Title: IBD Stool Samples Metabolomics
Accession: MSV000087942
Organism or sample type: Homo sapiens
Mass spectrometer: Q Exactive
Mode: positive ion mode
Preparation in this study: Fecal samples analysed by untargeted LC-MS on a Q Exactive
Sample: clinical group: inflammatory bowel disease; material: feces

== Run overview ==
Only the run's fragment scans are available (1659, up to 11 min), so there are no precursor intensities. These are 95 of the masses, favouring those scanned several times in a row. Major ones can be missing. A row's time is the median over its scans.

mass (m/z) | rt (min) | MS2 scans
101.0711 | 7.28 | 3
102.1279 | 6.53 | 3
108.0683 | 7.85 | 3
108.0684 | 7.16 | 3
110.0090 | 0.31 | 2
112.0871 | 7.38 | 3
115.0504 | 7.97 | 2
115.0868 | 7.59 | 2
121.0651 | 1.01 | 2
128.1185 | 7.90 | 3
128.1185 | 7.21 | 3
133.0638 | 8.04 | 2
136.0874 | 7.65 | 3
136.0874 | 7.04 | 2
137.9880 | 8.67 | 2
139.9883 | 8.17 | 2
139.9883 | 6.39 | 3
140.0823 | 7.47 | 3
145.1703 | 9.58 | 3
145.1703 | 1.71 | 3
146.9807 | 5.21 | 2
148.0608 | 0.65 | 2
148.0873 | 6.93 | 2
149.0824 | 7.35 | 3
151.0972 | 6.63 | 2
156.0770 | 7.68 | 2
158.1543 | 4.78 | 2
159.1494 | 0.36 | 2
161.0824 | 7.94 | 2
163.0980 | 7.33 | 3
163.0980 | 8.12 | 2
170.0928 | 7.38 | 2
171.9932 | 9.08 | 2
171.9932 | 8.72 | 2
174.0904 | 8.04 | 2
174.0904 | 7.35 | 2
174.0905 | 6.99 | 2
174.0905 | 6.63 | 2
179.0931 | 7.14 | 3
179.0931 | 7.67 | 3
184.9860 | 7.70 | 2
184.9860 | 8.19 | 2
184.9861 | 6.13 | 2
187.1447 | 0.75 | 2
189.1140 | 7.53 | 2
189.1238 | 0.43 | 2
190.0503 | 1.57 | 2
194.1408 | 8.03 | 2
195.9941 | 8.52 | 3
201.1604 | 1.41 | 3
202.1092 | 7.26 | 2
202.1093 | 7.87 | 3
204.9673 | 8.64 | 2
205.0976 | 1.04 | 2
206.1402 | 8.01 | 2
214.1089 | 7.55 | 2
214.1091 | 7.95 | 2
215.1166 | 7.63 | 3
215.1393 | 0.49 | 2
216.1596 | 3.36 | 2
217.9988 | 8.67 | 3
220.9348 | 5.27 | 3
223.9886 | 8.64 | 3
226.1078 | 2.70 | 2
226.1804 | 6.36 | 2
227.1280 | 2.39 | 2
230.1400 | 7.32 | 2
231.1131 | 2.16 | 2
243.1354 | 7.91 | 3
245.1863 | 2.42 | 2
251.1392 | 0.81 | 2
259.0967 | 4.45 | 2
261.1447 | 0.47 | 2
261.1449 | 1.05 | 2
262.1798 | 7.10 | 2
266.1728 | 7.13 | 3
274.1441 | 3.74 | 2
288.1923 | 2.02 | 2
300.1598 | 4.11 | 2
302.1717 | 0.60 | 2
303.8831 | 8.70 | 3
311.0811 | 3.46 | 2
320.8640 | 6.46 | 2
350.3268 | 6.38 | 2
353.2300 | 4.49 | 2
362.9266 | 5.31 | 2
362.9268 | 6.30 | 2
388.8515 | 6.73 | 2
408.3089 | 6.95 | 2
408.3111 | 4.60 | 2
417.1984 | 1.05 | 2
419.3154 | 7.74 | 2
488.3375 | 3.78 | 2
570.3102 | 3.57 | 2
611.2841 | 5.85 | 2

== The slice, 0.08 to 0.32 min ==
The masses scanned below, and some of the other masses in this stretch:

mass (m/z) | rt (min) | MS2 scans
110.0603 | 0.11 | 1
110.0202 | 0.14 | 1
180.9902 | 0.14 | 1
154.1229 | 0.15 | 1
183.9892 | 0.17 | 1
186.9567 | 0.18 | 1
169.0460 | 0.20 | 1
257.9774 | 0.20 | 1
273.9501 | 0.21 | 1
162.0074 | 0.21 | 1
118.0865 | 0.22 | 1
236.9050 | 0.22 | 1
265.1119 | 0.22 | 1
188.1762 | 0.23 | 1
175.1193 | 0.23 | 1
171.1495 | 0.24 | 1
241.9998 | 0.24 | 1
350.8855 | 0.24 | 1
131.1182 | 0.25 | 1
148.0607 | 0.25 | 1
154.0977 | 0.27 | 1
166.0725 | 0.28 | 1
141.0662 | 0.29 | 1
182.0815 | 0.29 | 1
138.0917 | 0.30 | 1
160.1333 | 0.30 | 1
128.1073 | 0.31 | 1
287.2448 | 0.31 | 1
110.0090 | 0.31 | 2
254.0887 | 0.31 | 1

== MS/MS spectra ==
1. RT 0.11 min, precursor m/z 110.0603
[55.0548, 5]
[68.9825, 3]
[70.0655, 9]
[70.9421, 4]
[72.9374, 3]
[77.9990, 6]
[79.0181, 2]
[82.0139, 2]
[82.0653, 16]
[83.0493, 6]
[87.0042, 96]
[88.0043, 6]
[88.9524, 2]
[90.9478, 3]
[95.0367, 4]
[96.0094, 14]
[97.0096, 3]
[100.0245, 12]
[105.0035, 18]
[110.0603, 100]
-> Ion formula probably C6H8NO+. This scan alone may not settle the call. Some main peaks are unassigned, so the spectrum may be mixed.

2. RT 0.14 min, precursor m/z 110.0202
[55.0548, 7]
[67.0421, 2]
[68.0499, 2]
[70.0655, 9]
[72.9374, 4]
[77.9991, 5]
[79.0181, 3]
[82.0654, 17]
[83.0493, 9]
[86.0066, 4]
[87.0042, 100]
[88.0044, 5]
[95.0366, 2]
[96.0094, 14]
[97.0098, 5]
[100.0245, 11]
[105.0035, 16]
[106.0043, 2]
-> Likely inorganic or metal-containing ion.

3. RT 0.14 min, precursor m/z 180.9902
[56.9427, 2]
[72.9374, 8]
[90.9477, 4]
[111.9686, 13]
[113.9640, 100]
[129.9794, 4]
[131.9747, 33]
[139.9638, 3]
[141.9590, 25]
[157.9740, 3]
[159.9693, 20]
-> Likely inorganic or metal-containing ion.

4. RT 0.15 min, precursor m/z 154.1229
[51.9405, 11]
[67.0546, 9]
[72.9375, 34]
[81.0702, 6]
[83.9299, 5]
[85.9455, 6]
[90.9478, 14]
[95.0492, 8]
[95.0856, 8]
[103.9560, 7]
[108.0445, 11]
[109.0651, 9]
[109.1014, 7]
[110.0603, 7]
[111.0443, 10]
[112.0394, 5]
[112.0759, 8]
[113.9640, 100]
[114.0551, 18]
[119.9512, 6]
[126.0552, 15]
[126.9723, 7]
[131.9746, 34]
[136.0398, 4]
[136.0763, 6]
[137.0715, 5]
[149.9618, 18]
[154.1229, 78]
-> Ion formula probably C9H16NO+. This scan alone may not settle the call. Some main peaks are unassigned, so the spectrum may be mixed.

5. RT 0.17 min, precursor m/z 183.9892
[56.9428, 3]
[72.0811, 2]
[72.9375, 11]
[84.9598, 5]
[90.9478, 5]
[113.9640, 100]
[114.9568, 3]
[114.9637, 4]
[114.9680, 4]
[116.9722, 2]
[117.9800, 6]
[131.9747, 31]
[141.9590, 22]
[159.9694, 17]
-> Likely inorganic or metal-containing ion.

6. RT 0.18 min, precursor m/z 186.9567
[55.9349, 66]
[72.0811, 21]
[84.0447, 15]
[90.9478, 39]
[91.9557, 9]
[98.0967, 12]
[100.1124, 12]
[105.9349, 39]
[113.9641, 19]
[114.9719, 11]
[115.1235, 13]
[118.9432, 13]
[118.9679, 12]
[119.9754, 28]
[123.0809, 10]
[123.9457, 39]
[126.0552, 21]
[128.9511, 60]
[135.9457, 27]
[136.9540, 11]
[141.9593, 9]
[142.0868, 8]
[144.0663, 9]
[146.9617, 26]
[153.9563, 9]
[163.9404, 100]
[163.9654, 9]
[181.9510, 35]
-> Likely inorganic or metal-containing ion.

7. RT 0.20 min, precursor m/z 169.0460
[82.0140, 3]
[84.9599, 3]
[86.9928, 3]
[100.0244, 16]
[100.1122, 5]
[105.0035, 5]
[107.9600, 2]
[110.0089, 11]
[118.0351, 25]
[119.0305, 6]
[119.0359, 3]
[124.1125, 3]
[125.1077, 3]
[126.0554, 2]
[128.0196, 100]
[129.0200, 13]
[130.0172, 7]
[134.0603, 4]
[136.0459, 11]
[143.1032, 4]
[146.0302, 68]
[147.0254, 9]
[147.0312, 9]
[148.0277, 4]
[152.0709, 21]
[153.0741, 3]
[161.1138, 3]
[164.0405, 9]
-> Reads as magnesium adduct ion (MgC5H9N2O3+). This scan alone may not settle the call.

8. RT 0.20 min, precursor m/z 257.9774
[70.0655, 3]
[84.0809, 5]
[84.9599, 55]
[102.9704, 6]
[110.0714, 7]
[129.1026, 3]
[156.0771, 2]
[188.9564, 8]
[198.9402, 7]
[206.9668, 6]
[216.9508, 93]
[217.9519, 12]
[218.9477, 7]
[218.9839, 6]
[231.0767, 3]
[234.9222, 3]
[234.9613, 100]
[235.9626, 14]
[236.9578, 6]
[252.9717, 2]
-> Likely inorganic or metal-containing ion.

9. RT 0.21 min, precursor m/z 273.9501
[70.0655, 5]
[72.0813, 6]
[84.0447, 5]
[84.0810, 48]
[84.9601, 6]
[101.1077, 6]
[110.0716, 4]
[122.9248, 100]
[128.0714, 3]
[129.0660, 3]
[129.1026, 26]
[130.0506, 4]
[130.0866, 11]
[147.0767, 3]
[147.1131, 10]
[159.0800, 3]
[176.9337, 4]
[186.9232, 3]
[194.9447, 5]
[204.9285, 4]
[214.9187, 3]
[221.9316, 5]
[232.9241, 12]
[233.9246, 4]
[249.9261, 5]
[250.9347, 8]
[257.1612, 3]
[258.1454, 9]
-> Likely inorganic or metal-containing ion. This scan alone may not settle the call.

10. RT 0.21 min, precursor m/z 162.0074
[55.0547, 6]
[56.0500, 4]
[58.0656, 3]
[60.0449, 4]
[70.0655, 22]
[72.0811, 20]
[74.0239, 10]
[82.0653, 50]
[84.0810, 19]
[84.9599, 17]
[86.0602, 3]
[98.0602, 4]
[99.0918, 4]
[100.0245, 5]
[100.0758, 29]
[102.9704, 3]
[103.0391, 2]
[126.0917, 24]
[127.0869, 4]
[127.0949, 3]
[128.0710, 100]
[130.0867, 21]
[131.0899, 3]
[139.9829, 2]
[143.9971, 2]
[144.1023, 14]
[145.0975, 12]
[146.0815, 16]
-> Likely inorganic or metal-containing ion. This scan alone may not settle the call.

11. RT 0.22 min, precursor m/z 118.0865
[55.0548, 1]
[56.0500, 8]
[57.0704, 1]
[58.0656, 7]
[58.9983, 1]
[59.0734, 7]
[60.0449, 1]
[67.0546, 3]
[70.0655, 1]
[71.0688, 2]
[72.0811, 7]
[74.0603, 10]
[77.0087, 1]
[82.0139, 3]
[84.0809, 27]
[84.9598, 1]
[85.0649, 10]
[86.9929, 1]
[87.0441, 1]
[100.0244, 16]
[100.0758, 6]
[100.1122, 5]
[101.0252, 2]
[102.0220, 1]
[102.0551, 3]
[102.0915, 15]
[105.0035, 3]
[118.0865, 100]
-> The ion is C5H12NO2+.

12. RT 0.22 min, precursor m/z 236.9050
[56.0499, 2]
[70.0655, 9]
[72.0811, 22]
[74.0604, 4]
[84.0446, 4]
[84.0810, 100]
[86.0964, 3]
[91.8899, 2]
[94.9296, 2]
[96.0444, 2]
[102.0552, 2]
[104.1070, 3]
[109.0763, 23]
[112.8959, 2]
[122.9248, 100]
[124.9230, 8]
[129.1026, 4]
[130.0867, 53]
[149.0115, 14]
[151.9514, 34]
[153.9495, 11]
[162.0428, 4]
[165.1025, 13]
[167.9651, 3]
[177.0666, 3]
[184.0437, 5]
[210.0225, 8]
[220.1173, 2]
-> Unknown.

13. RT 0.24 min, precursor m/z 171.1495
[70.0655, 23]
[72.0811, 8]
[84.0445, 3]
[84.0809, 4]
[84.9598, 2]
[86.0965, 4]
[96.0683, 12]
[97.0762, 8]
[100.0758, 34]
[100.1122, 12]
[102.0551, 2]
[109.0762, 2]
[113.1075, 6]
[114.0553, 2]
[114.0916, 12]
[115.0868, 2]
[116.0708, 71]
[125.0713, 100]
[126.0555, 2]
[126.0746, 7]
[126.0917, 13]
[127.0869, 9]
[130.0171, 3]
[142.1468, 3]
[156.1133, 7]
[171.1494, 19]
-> The ion is C9H19N2O+.

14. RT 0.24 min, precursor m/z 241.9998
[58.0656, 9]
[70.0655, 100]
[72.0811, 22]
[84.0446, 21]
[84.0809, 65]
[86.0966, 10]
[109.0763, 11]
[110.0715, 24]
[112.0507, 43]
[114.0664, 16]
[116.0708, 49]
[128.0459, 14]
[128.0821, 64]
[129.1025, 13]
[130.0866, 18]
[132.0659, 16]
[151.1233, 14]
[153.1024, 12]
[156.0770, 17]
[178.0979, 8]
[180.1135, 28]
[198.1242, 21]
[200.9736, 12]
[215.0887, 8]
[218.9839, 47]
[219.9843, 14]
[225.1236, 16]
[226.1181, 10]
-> Likely inorganic or metal-containing ion. This scan alone may not settle the call.

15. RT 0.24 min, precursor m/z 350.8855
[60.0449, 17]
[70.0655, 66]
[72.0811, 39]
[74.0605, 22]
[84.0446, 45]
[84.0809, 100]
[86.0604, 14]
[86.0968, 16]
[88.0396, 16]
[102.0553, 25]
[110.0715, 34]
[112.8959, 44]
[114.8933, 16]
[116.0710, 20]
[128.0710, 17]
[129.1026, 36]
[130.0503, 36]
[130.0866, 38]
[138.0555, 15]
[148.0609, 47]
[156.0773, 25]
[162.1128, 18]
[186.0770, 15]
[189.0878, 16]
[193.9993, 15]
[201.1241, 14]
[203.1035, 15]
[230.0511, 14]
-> Likely inorganic or metal-containing ion. This scan alone may not settle the call.

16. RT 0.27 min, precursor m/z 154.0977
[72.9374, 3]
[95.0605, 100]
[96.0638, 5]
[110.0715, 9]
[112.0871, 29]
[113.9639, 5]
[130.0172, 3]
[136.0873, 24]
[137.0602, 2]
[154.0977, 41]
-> Likely N-Acetylhistamine, CC(=O)NCCc1c[nH]cn1 (C7H11N3O, [M+H]+).
Peak assignments:
  95.0605 C5H7N2+ (piece *CCc1c[nH]cn1)
  110.0715 C5H8N3+ (loss of C2H4O)
  112.0871 C5H10N3+ (loss of C2H2O)
  136.0873 C7H10N3+ (loss of H2O)
  154.0977 precursor
Structure candidates for C7H11N3O [M+H]+, most likely first:
  N-Acetylhistamine, CC(=O)NCCc1c[nH]cn1 0.87
  other 0.13

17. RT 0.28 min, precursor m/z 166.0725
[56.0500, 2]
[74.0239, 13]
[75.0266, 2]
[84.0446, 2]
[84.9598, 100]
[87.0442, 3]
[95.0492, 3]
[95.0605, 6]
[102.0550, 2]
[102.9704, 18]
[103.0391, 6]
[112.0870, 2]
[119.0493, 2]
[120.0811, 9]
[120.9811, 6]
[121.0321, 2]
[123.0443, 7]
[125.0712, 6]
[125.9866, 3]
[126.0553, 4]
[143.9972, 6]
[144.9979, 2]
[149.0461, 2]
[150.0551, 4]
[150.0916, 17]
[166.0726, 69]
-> Ion formula probably C6H8N5O+. This scan alone may not settle the call. Some main peaks are unassigned, so the spectrum may be mixed.

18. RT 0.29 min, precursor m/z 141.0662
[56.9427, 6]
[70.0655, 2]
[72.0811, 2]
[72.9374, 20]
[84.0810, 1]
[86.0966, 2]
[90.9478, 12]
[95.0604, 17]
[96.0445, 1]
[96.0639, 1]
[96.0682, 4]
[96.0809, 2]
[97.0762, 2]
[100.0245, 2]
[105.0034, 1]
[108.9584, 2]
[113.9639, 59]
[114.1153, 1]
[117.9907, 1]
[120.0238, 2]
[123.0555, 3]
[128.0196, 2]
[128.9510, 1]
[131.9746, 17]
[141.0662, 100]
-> Ion formula probably C6H9N2O2+.

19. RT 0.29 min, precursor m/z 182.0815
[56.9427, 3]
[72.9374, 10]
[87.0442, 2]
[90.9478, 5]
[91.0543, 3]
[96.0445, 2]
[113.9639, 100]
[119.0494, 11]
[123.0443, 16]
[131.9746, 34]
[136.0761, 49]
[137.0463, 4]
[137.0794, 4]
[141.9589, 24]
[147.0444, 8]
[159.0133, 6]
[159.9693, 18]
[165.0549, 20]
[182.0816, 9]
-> The ion is C9H12NO3+. Some main peaks are unassigned, so the spectrum may be mixed.

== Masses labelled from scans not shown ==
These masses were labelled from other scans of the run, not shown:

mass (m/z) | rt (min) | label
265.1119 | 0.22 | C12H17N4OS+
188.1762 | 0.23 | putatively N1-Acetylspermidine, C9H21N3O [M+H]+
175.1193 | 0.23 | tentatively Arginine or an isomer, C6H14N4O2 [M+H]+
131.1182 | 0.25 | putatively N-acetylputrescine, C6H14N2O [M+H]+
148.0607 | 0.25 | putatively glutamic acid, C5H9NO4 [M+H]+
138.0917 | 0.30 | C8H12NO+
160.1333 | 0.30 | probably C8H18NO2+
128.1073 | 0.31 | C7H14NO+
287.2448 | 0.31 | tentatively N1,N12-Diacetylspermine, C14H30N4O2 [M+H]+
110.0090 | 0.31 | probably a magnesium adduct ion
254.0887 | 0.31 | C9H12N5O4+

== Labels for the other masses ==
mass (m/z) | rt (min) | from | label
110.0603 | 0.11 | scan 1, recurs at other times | tentatively C6H8NO+ (the spectrum may be mixed) (perhaps background, or a peak's tail)
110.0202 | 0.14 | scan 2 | probably an inorganic or metal-containing ion
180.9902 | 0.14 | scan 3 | probably an inorganic or metal-containing ion
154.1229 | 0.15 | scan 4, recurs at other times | tentatively C9H16NO+ (the spectrum may be mixed) (perhaps background, or a peak's tail)
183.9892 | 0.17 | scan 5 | probably an inorganic or metal-containing ion
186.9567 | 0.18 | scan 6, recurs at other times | probably an inorganic or metal-containing ion (perhaps background, or a peak's tail)
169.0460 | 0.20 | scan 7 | probably a magnesium adduct ion
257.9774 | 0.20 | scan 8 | probably an inorganic or metal-containing ion
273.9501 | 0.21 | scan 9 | probably an inorganic or metal-containing ion
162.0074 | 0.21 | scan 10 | probably an inorganic or metal-containing ion
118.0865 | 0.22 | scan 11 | probably C5H12NO2+
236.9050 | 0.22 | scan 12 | unlabelled
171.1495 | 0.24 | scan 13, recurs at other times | probably C9H19N2O+ (perhaps background, or a peak's tail)
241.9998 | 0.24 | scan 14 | probably an inorganic or metal-containing ion
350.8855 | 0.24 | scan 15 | probably an inorganic or metal-containing ion
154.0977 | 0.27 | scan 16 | likely N-Acetylhistamine, C7H11N3O [M+H]+
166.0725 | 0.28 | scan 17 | tentatively C6H8N5O+ (the spectrum may be mixed)
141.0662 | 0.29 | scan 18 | tentatively C6H9N2O2+
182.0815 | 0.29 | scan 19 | probably C9H12NO3+ (the spectrum may be mixed)